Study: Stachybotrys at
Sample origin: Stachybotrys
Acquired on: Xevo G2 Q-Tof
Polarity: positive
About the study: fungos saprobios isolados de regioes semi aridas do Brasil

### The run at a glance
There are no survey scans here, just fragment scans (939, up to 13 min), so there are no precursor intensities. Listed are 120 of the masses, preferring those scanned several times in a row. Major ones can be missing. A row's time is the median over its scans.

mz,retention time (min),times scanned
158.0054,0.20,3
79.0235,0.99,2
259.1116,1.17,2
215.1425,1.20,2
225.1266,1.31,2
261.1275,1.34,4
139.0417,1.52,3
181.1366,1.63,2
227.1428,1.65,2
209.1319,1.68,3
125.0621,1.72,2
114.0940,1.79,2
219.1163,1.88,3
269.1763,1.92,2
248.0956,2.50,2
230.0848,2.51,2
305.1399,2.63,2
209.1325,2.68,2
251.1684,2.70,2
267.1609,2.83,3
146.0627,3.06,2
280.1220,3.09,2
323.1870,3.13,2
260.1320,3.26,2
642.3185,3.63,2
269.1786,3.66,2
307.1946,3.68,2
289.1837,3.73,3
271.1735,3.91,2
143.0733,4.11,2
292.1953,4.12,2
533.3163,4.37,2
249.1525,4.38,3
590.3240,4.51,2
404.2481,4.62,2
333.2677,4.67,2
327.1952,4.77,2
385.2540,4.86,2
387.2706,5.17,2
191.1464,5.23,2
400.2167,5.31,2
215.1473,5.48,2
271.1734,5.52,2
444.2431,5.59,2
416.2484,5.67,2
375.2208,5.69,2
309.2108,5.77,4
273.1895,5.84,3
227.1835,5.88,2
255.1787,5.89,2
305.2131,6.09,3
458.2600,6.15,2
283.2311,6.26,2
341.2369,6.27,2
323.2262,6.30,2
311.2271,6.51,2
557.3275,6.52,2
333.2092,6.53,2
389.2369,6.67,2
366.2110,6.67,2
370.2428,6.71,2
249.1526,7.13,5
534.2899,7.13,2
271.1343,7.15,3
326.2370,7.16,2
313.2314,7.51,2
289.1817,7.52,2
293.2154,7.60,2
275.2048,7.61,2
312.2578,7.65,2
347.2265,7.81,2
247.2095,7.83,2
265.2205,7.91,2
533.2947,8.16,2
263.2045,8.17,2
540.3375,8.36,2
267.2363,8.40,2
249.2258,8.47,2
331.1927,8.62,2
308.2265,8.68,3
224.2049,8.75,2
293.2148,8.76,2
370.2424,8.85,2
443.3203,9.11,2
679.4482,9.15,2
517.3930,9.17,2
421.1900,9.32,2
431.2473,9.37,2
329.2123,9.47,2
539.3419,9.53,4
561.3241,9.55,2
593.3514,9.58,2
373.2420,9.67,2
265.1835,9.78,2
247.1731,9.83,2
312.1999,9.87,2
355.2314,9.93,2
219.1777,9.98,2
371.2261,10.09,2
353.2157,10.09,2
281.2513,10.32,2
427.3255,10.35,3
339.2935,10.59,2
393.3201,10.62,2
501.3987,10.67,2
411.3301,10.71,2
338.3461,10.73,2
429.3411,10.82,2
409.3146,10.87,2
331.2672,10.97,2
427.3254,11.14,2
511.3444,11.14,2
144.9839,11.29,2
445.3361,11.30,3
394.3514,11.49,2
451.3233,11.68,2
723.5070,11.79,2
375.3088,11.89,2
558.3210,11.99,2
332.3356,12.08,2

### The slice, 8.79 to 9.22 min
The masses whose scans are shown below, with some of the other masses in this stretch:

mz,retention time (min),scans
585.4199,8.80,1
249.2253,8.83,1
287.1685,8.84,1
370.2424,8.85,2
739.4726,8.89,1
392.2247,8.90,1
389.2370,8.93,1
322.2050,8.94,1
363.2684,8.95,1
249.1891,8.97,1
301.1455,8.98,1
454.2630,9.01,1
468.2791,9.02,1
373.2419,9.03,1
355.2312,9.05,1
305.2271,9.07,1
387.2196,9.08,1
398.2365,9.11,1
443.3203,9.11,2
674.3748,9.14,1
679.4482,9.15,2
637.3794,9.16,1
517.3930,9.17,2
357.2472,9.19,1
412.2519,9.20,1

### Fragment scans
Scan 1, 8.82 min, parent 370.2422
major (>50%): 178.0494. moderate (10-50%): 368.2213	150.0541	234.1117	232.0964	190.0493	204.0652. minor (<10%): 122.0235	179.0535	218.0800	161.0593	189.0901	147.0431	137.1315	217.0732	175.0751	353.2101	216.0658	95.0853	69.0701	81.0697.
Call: Tentatively Chartarutine B, CC(C)=CCCC(C)=CCCC(C)=CCc1c(O)cc2c(c1O)CNC2=O or a related isomer (C23H31NO3, [M+H]+). Class: Prenol lipids.
Structure candidates for C23H31NO3 [M+H]+, most likely first: 23% Chartarutine B, CC(C)=CCCC(C)=CCCC(C)=CCc1c(O)cc2c(c1O)CNC2=O; 77% not listed
Peak assignments: m/z 234.1117 C13H16NO3+; m/z 232.0964 C13H14NO3+; m/z 218.0800 C12H12NO3+; m/z 204.0652 C11H10NO3+; m/z 190.0493 C10H8NO3+; m/z 189.0901 C12H13O2+; m/z 178.0494 C9H8NO3+; m/z 161.0593 C10H9O2+; m/z 150.0541 C8H8NO2+; m/z 147.0431 C9H7O2+; m/z 137.1315 C10H17+; m/z 122.0235 C6H4NO2+

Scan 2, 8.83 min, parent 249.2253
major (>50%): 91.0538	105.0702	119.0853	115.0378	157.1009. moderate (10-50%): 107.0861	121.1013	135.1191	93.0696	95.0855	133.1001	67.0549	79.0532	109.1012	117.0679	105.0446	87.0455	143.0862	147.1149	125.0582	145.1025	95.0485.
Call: Best ion formula, uncertain: C17H29O+. The call may need more than this one scan.
Peak assignments: m/z 133.1001 C10H13+; m/z 121.1013 C9H13+; m/z 119.0853 C9H11+; m/z 109.1012 C8H13+; m/z 107.0861 C8H11+; m/z 105.0702 C8H9+; m/z 95.0855 C7H11+; m/z 95.0485 C6H7O+; m/z 93.0696 C7H9+; m/z 91.0538 C7H7+; m/z 79.0532 C6H7+; m/z 67.0549 C5H7+

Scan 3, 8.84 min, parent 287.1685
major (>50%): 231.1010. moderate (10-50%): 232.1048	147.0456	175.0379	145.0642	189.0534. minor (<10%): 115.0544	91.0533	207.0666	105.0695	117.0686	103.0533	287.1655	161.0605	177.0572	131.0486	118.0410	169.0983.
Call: Composition C18H23O3+; not identified further.
Peak assignments: m/z 287.1655 precursor; m/z 231.1010 C14H15O3+; m/z 189.0534 C11H9O3+; m/z 175.0379 C10H7O3+; m/z 145.0642 C10H9O+; m/z 117.0686 C9H9+; m/z 115.0544 C9H7+; m/z 105.0695 C8H9+; m/z 103.0533 C8H7+; m/z 91.0533 C7H7+

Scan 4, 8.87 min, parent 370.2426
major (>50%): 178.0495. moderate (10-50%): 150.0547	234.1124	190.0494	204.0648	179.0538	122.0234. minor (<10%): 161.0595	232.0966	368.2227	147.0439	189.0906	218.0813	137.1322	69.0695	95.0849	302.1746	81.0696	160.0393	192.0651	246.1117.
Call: Tentatively Chartarutine B, CC(C)=CCCC(C)=CCCC(C)=CCc1c(O)cc2c(c1O)CNC2=O or a related isomer (C23H31NO3, [M+H]+). Class: Prenol lipids.
Structure candidates for C23H31NO3 [M+H]+, most likely first: 24% Chartarutine B, CC(C)=CCCC(C)=CCCC(C)=CCc1c(O)cc2c(c1O)CNC2=O; 76% not listed
Peak assignments: m/z 234.1124 C13H16NO3+; m/z 232.0966 C13H14NO3+; m/z 218.0813 C12H12NO3+; m/z 204.0648 C11H10NO3+; m/z 190.0494 C10H8NO3+; m/z 189.0906 C12H13O2+; m/z 178.0495 C9H8NO3+; m/z 161.0595 C10H9O2+; m/z 150.0547 C8H8NO2+; m/z 147.0439 C9H7O2+; m/z 122.0234 C6H4NO2+

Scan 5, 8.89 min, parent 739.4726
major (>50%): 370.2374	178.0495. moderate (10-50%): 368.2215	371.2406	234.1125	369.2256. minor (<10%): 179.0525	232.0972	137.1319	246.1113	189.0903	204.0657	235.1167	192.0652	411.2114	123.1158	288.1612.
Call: Appears at about the same time as scan 1, and the two masses fit one molecule, C23H31NO3, as [M+H]+ there and [2M+H]+ here. The ion is then C46H63N2O6+.
Peak assignments: m/z 370.2374 C23H32NO3+; m/z 368.2215 C23H30NO3+; m/z 246.1113 C14H16NO3+; m/z 234.1125 C13H16NO3+; m/z 232.0972 C13H14NO3+; m/z 204.0657 C11H10NO3+; m/z 192.0652 C10H10NO3+; m/z 189.0903 C12H13O2+; m/z 178.0495 C9H8NO3+; m/z 137.1319 C10H17+

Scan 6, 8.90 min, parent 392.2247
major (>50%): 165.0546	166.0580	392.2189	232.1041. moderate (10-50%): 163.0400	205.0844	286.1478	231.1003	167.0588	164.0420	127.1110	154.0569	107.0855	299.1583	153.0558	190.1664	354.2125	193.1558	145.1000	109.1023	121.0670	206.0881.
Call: Comes out with scan 1, and together they fit one molecule, C23H31NO3, as [M+H]+ there and [M+Na]+ here. That would make the ion C23H31NNaO3+.

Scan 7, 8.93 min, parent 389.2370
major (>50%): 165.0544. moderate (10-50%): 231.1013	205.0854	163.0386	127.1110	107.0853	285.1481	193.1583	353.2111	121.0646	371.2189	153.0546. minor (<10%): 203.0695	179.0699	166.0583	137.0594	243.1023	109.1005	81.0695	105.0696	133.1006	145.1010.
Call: Ion C23H33O5+, likely [M+H]+ of C23H32O5; structure open.
Peak assignments: m/z 371.2189 C23H31O4+; m/z 353.2111 C23H29O3+; m/z 285.1481 C18H21O3+; m/z 243.1023 C15H15O3+; m/z 231.1013 C14H15O3+; m/z 205.0854 C12H13O3+; m/z 203.0695 C12H11O3+; m/z 193.1583 C13H21O+; m/z 179.0699 C10H11O3+; m/z 165.0544 C9H9O3+; m/z 163.0386 C9H7O3+; m/z 153.0546 C8H9O3+; m/z 145.1010 C11H13+; m/z 137.0594 C8H9O2+; m/z 133.1006 C10H13+; m/z 127.1110 C8H15O+; m/z 121.0646 C8H9O+; m/z 109.1005 C8H13+; m/z 107.0853 C8H11+; m/z 105.0696 C8H9+; m/z 81.0695 C6H9+

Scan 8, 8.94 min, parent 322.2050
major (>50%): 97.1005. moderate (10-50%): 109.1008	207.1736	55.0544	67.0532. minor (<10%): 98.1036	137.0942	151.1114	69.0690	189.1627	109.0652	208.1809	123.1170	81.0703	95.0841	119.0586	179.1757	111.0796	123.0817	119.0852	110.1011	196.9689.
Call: Best ion formula, uncertain: C18H28NO4+.
Peak assignments: m/z 207.1736 C14H23O+; m/z 189.1627 C14H21+; m/z 151.1114 C10H15O+; m/z 123.1170 C9H15+; m/z 109.1008 C8H13+; m/z 109.0652 C7H9O+; m/z 97.1005 C7H13+; m/z 81.0703 C6H9+; m/z 69.0690 C5H9+; m/z 67.0532 C5H7+; m/z 55.0544 C4H7+

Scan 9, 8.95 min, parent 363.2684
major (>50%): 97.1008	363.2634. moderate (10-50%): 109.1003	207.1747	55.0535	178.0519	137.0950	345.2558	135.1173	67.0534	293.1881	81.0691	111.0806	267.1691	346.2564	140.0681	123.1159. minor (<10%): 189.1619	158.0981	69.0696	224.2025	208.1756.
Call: Best ion formula, uncertain: C21H35N2O3+.
Structure candidates for C21H35N2O3 [M]+, most likely first: 47% Lapyrium, CCCCCCCCCCCC(=O)OCCNC(=O)C[n+]1ccccc1; 53% not listed
Peak assignments: m/z 363.2634 precursor; m/z 267.1691 C14H23N2O3+; m/z 207.1747 C14H23O+; m/z 137.0950 C9H13O+; m/z 135.1173 C10H15+; m/z 123.1159 C9H15+; m/z 111.0806 C7H11O+; m/z 109.1003 C8H13+; m/z 97.1008 C7H13+; m/z 81.0691 C6H9+; m/z 69.0696 C5H9+; m/z 67.0534 C5H7+; m/z 55.0535 C4H7+

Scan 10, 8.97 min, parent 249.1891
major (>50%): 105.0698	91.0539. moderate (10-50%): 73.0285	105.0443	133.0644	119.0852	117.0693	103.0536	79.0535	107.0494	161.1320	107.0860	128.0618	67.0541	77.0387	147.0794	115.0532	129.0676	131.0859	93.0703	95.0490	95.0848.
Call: Tentatively the lipid FA 14:4 ethyl ester (C16H24O2, [M+H]+).
Peak assignments: m/z 161.1320 C12H17+; m/z 147.0794 C10H11O+; m/z 133.0644 C9H9O+; m/z 131.0859 C10H11+; m/z 128.0618 C10H8+•; m/z 119.0852 C9H11+; m/z 117.0693 C9H9+; m/z 115.0532 C9H7+; m/z 107.0860 C8H11+; m/z 107.0494 C7H7O+; m/z 105.0698 C8H9+; m/z 103.0536 C8H7+; m/z 95.0848 C7H11+; m/z 95.0490 C6H7O+; m/z 93.0703 C7H9+; m/z 91.0539 C7H7+; m/z 79.0535 C6H7+; m/z 77.0387 C6H5+; m/z 73.0285 C3H5O2+; m/z 67.0541 C5H7+

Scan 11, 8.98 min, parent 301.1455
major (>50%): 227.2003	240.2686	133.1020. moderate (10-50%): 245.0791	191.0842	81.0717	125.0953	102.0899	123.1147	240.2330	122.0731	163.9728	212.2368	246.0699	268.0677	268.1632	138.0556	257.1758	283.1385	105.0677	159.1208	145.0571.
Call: Best ion formula, uncertain: C16H22NaO4+. This scan alone may not settle the call. Some main peaks are unassigned, so the spectrum may be mixed.

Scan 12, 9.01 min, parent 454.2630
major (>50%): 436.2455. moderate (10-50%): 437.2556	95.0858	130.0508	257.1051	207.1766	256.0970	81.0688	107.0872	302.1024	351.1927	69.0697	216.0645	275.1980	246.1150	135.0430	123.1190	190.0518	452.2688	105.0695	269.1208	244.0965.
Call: Best ion formula, uncertain: C27H36NO5+.
Peak assignments: m/z 437.2556 C27H35NO4+•; m/z 436.2455 C27H34NO4+; m/z 351.1927 C23H27O3+; m/z 302.1024 C16H16NO5+; m/z 257.1051 C15H15NO3+•; m/z 256.0970 C15H14NO3+; m/z 244.0965 C14H14NO3+; m/z 216.0645 C12H10NO3+; m/z 135.0430 C8H7O2+; m/z 105.0695 C8H9+; m/z 95.0858 C7H11+; m/z 81.0688 C6H9+; m/z 69.0697 C5H9+

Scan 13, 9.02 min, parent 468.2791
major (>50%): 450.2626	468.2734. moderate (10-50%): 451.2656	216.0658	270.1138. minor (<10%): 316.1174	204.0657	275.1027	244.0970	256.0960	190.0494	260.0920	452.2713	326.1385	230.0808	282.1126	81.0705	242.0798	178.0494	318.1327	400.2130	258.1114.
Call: Best ion formula, uncertain: C28H38NO5+.
Peak assignments: m/z 468.2734 precursor; m/z 450.2626 C28H36NO4+; m/z 400.2130 C23H30NO5+; m/z 326.1385 C19H20NO4+; m/z 318.1327 C17H20NO5+; m/z 316.1174 C17H18NO5+; m/z 282.1126 C17H16NO3+; m/z 260.0920 C14H14NO4+; m/z 258.1114 C15H16NO3+; m/z 256.0960 C15H14NO3+; m/z 244.0970 C14H14NO3+; m/z 242.0798 C14H12NO3+; m/z 230.0808 C13H12NO3+; m/z 216.0658 C12H10NO3+; m/z 204.0657 C11H10NO3+; m/z 190.0494 C10H8NO3+; m/z 178.0494 C9H8NO3+; m/z 81.0705 C6H9+

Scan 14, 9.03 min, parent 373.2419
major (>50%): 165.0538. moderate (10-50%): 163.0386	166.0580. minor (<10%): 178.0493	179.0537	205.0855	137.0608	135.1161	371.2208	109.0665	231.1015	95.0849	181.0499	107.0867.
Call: Ion C23H33O4+, likely [M+H]+ of C23H32O4; structure open.
Structure candidates for C23H32O4 [M+H]+, most likely first: 23% LL-Z1272.Episilon, CC(=CCc1c(O)cc(C)c(C=O)c1O)CCC1(C)C(C)CCC(=O)C1C; 17% Cc1cc(O)c2c(c1C=O)OC1(C2)C(C)CCC2C(C)(C)C(O)CCC21C; 5% CC1=C(Cc2c(O)cc(C)c(C=O)c2O)C2(C)CCC(O)C(C)(C)C2CC1; 55% not listed
Peak assignments: m/z 205.0855 C12H13O3+; m/z 165.0538 C9H9O3+; m/z 163.0386 C9H7O3+; m/z 135.1161 C10H15+

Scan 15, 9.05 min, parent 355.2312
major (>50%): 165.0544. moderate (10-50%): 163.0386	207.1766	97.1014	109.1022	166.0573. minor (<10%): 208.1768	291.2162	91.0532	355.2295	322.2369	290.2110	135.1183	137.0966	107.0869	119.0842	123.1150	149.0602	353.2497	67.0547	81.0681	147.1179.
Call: Ion C23H31O3+, likely [M+H]+ of C23H30O3; structure open.
Peak assignments: m/z 355.2295 precursor; m/z 165.0544 C9H9O3+; m/z 163.0386 C9H7O3+; m/z 149.0602 C9H9O2+; m/z 137.0966 C9H13O+; m/z 119.0842 C9H11+; m/z 97.1014 C7H13+; m/z 91.0532 C7H7+; m/z 67.0547 C5H7+

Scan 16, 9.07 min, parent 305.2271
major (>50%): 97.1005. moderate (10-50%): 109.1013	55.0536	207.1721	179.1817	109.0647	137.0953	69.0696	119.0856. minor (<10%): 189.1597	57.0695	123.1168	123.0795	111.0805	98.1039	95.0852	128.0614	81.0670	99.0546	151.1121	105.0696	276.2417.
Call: Small ions: 123.1168 C9H15+, 119.0856 C9H11+, 109.1013 C8H13+, 105.0696 C8H9+, 99.0546 C4H7N2O+, 97.1005 C7H13+, 95.0852 C7H11+, 69.0696 C5H9+, 57.0695 C4H9+, 55.0536 C4H7+. Candidate ion formulas, none certain: C16H34O3P+ 0.33; C18H29N2O2+ 0.08. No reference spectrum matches.

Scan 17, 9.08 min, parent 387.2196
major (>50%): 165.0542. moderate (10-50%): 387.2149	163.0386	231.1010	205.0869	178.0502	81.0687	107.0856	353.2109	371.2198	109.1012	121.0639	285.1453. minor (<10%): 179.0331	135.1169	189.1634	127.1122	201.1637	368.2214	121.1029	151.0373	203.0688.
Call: Composition C23H31O5+; not identified further.
Peak assignments: m/z 387.2149 precursor; m/z 231.1010 C14H15O3+; m/z 205.0869 C12H13O3+; m/z 203.0688 C12H11O3+; m/z 201.1637 C15H21+; m/z 189.1634 C14H21+; m/z 179.0331 C9H7O4+; m/z 165.0542 C9H9O3+; m/z 163.0386 C9H7O3+; m/z 135.1169 C10H15+; m/z 127.1122 C8H15O+; m/z 121.0639 C8H9O+; m/z 109.1012 C8H13+; m/z 107.0856 C8H11+; m/z 81.0687 C6H9+

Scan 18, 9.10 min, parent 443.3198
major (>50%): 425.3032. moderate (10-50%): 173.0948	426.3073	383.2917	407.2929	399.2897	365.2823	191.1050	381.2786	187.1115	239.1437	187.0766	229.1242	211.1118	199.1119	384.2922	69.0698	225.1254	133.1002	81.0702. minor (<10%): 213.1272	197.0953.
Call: Composition C28H43O4+; not identified further.
Peak assignments: m/z 425.3032 C28H41O3+; m/z 407.2929 C28H39O2+; m/z 399.2897 C26H39O3+; m/z 383.2917 C26H39O2+; m/z 381.2786 C26H37O2+; m/z 365.2823 C26H37O+; m/z 239.1437 C17H19O+; m/z 225.1254 C16H17O+; m/z 213.1272 C15H17O+; m/z 211.1118 C15H15O+; m/z 199.1119 C14H15O+; m/z 197.0953 C14H13O+; m/z 191.1050 C12H15O2+; m/z 187.1115 C13H15O+; m/z 173.0948 C12H13O+; m/z 133.1002 C10H13+; m/z 81.0702 C6H9+; m/z 69.0698 C5H9+

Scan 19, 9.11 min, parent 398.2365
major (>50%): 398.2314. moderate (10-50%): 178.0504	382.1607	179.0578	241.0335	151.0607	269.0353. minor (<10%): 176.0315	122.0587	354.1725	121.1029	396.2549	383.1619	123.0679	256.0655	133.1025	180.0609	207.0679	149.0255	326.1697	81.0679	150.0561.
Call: Ion C24H32NO4+, likely [M+H]+ of C24H31NO4; structure open.

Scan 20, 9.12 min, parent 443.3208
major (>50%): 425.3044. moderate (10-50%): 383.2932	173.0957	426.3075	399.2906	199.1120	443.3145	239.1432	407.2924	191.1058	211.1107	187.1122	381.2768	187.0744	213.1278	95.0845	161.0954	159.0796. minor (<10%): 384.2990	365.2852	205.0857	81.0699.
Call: Composition C28H43O4+; not identified further.
Peak assignments: m/z 443.3145 precursor; m/z 425.3044 C28H41O3+; m/z 407.2924 C28H39O2+; m/z 399.2906 C26H39O3+; m/z 383.2932 C26H39O2+; m/z 381.2768 C26H37O2+; m/z 365.2852 C26H37O+; m/z 239.1432 C17H19O+; m/z 213.1278 C15H17O+; m/z 211.1107 C15H15O+; m/z 205.0857 C12H13O3+; m/z 199.1120 C14H15O+; m/z 191.1058 C12H15O2+; m/z 187.1122 C13H15O+; m/z 187.0744 C12H11O2+; m/z 173.0957 C12H13O+; m/z 161.0954 C11H13O+; m/z 159.0796 C11H11O+; m/z 95.0845 C7H11+; m/z 81.0699 C6H9+

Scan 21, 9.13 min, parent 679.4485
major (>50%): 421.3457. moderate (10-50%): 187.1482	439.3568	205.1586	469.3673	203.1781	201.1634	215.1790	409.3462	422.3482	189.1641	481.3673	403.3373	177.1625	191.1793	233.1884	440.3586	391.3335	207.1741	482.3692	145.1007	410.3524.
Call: Ion C38H63O10+, likely [M+H]+ of C38H62O10; structure open.
Peak assignments: m/z 481.3673 C32H49O3+; m/z 469.3673 C31H49O3+; m/z 439.3568 C30H47O2+; m/z 421.3457 C30H45O+; m/z 410.3524 C29H46O+•; m/z 409.3462 C29H45O+; m/z 391.3335 C29H43+; m/z 233.1884 C16H25O+; m/z 215.1790 C16H23+; m/z 207.1741 C14H23O+; m/z 205.1586 C14H21O+; m/z 203.1781 C15H23+; m/z 201.1634 C15H21+; m/z 191.1793 C14H23+; m/z 189.1641 C14H21+; m/z 187.1482 C14H19+; m/z 177.1625 C13H21+; m/z 145.1007 C11H13+

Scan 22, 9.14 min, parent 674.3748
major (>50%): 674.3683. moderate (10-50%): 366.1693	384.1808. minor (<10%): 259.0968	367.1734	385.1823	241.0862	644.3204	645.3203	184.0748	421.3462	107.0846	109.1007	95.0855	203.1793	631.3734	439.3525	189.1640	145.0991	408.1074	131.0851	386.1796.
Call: Small ions: 109.1007 C8H13+, 95.0855 C7H11+. Candidate ion formulas, none certain: C40H52NO8+ 0.20. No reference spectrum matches.

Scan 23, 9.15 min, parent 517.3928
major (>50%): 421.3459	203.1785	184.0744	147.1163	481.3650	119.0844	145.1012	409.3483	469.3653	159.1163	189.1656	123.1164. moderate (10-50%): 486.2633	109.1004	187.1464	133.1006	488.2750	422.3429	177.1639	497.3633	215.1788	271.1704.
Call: Mass differences fit 2 H2O to 481.3650. Small ions: 159.1163 C12H15+, 147.1163 C11H15+, 145.1012 C11H13+, 133.1006 C10H13+, 123.1164 C9H15+, 109.1004 C8H13+. No confident formula. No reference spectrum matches.

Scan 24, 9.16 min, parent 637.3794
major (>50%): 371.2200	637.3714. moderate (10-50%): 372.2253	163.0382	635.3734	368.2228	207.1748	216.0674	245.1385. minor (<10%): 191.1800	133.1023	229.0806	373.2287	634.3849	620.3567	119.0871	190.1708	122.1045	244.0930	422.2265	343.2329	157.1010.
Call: Small ions: 157.1010 C12H13+. No confident formula. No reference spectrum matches.

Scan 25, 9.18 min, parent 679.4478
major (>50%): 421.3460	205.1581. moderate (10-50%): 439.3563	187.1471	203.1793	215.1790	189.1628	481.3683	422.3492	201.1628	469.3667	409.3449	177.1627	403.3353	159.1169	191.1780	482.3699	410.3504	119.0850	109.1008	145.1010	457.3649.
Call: Ion C38H63O10+, likely [M+H]+ of C38H62O10; structure open.
Peak assignments: m/z 481.3683 C32H49O3+; m/z 469.3667 C31H49O3+; m/z 457.3649 C30H49O3+; m/z 439.3563 C30H47O2+; m/z 421.3460 C30H45O+; m/z 409.3449 C29H45O+; m/z 215.1790 C16H23+; m/z 205.1581 C14H21O+; m/z 203.1793 C15H23+; m/z 201.1628 C15H21+; m/z 191.1780 C14H23+; m/z 189.1628 C14H21+; m/z 187.1471 C14H19+; m/z 177.1627 C13H21+; m/z 159.1169 C12H15+; m/z 145.1010 C11H13+; m/z 119.0850 C9H11+; m/z 109.1008 C8H13+

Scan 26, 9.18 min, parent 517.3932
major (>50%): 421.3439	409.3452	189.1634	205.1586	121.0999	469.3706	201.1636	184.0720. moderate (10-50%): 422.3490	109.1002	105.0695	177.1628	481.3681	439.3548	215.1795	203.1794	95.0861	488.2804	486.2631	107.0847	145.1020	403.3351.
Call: Mass differences fit 2 H2O to 481.3681. Small ions: 145.1020 C11H13+, 107.0847 C8H11+, 105.0695 C8H9+, 95.0861 C7H11+. No confident formula. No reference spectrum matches.

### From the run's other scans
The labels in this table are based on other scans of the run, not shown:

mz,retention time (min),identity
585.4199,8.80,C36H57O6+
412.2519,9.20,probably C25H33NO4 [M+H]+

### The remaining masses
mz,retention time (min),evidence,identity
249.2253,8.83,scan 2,tentatively C17H29O+
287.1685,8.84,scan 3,C18H23O3+
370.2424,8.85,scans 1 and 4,"tentatively Chartarutine B or an isomer, C23H31NO3 [M+H]+"
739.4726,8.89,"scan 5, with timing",probably [2M+H]+ of the molecule that gives 370.2424 (tentatively Chartarutine B or an isomer)
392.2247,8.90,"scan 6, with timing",probably [M+Na]+ of the molecule that gives 370.2424 (tentatively Chartarutine B or an isomer)
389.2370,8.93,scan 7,probably C23H32O5 [M+H]+
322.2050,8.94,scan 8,tentatively C18H28NO4+
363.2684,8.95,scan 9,tentatively C21H35N2O3+
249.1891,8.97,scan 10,"tentatively FA 14:4 ethyl ester, C16H24O2 [M+H]+"
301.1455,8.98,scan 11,tentatively C16H22NaO4+ (the spectrum may be mixed)
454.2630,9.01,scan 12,tentatively C27H36NO5+
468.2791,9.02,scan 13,tentatively C28H38NO5+
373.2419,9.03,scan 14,probably C23H32O4 [M+H]+
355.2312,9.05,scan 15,probably C23H30O3 [M+H]+
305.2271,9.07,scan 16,unknown
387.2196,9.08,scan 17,C23H31O5+
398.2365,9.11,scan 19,probably C24H31NO4 [M+H]+
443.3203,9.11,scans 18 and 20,C28H43O4+
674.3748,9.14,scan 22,unknown
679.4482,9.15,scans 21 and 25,probably C38H62O10 [M+H]+
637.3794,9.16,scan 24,unknown
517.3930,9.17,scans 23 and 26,unknown
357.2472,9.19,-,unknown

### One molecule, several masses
- At 8.85 min, 3 masses probably come from one molecule, tentatively Chartarutine B or an isomer (C23H31NO3): 370.2424 [M+H]+, 392.2247 [M+Na]+ and 739.4726 [2M+H]+.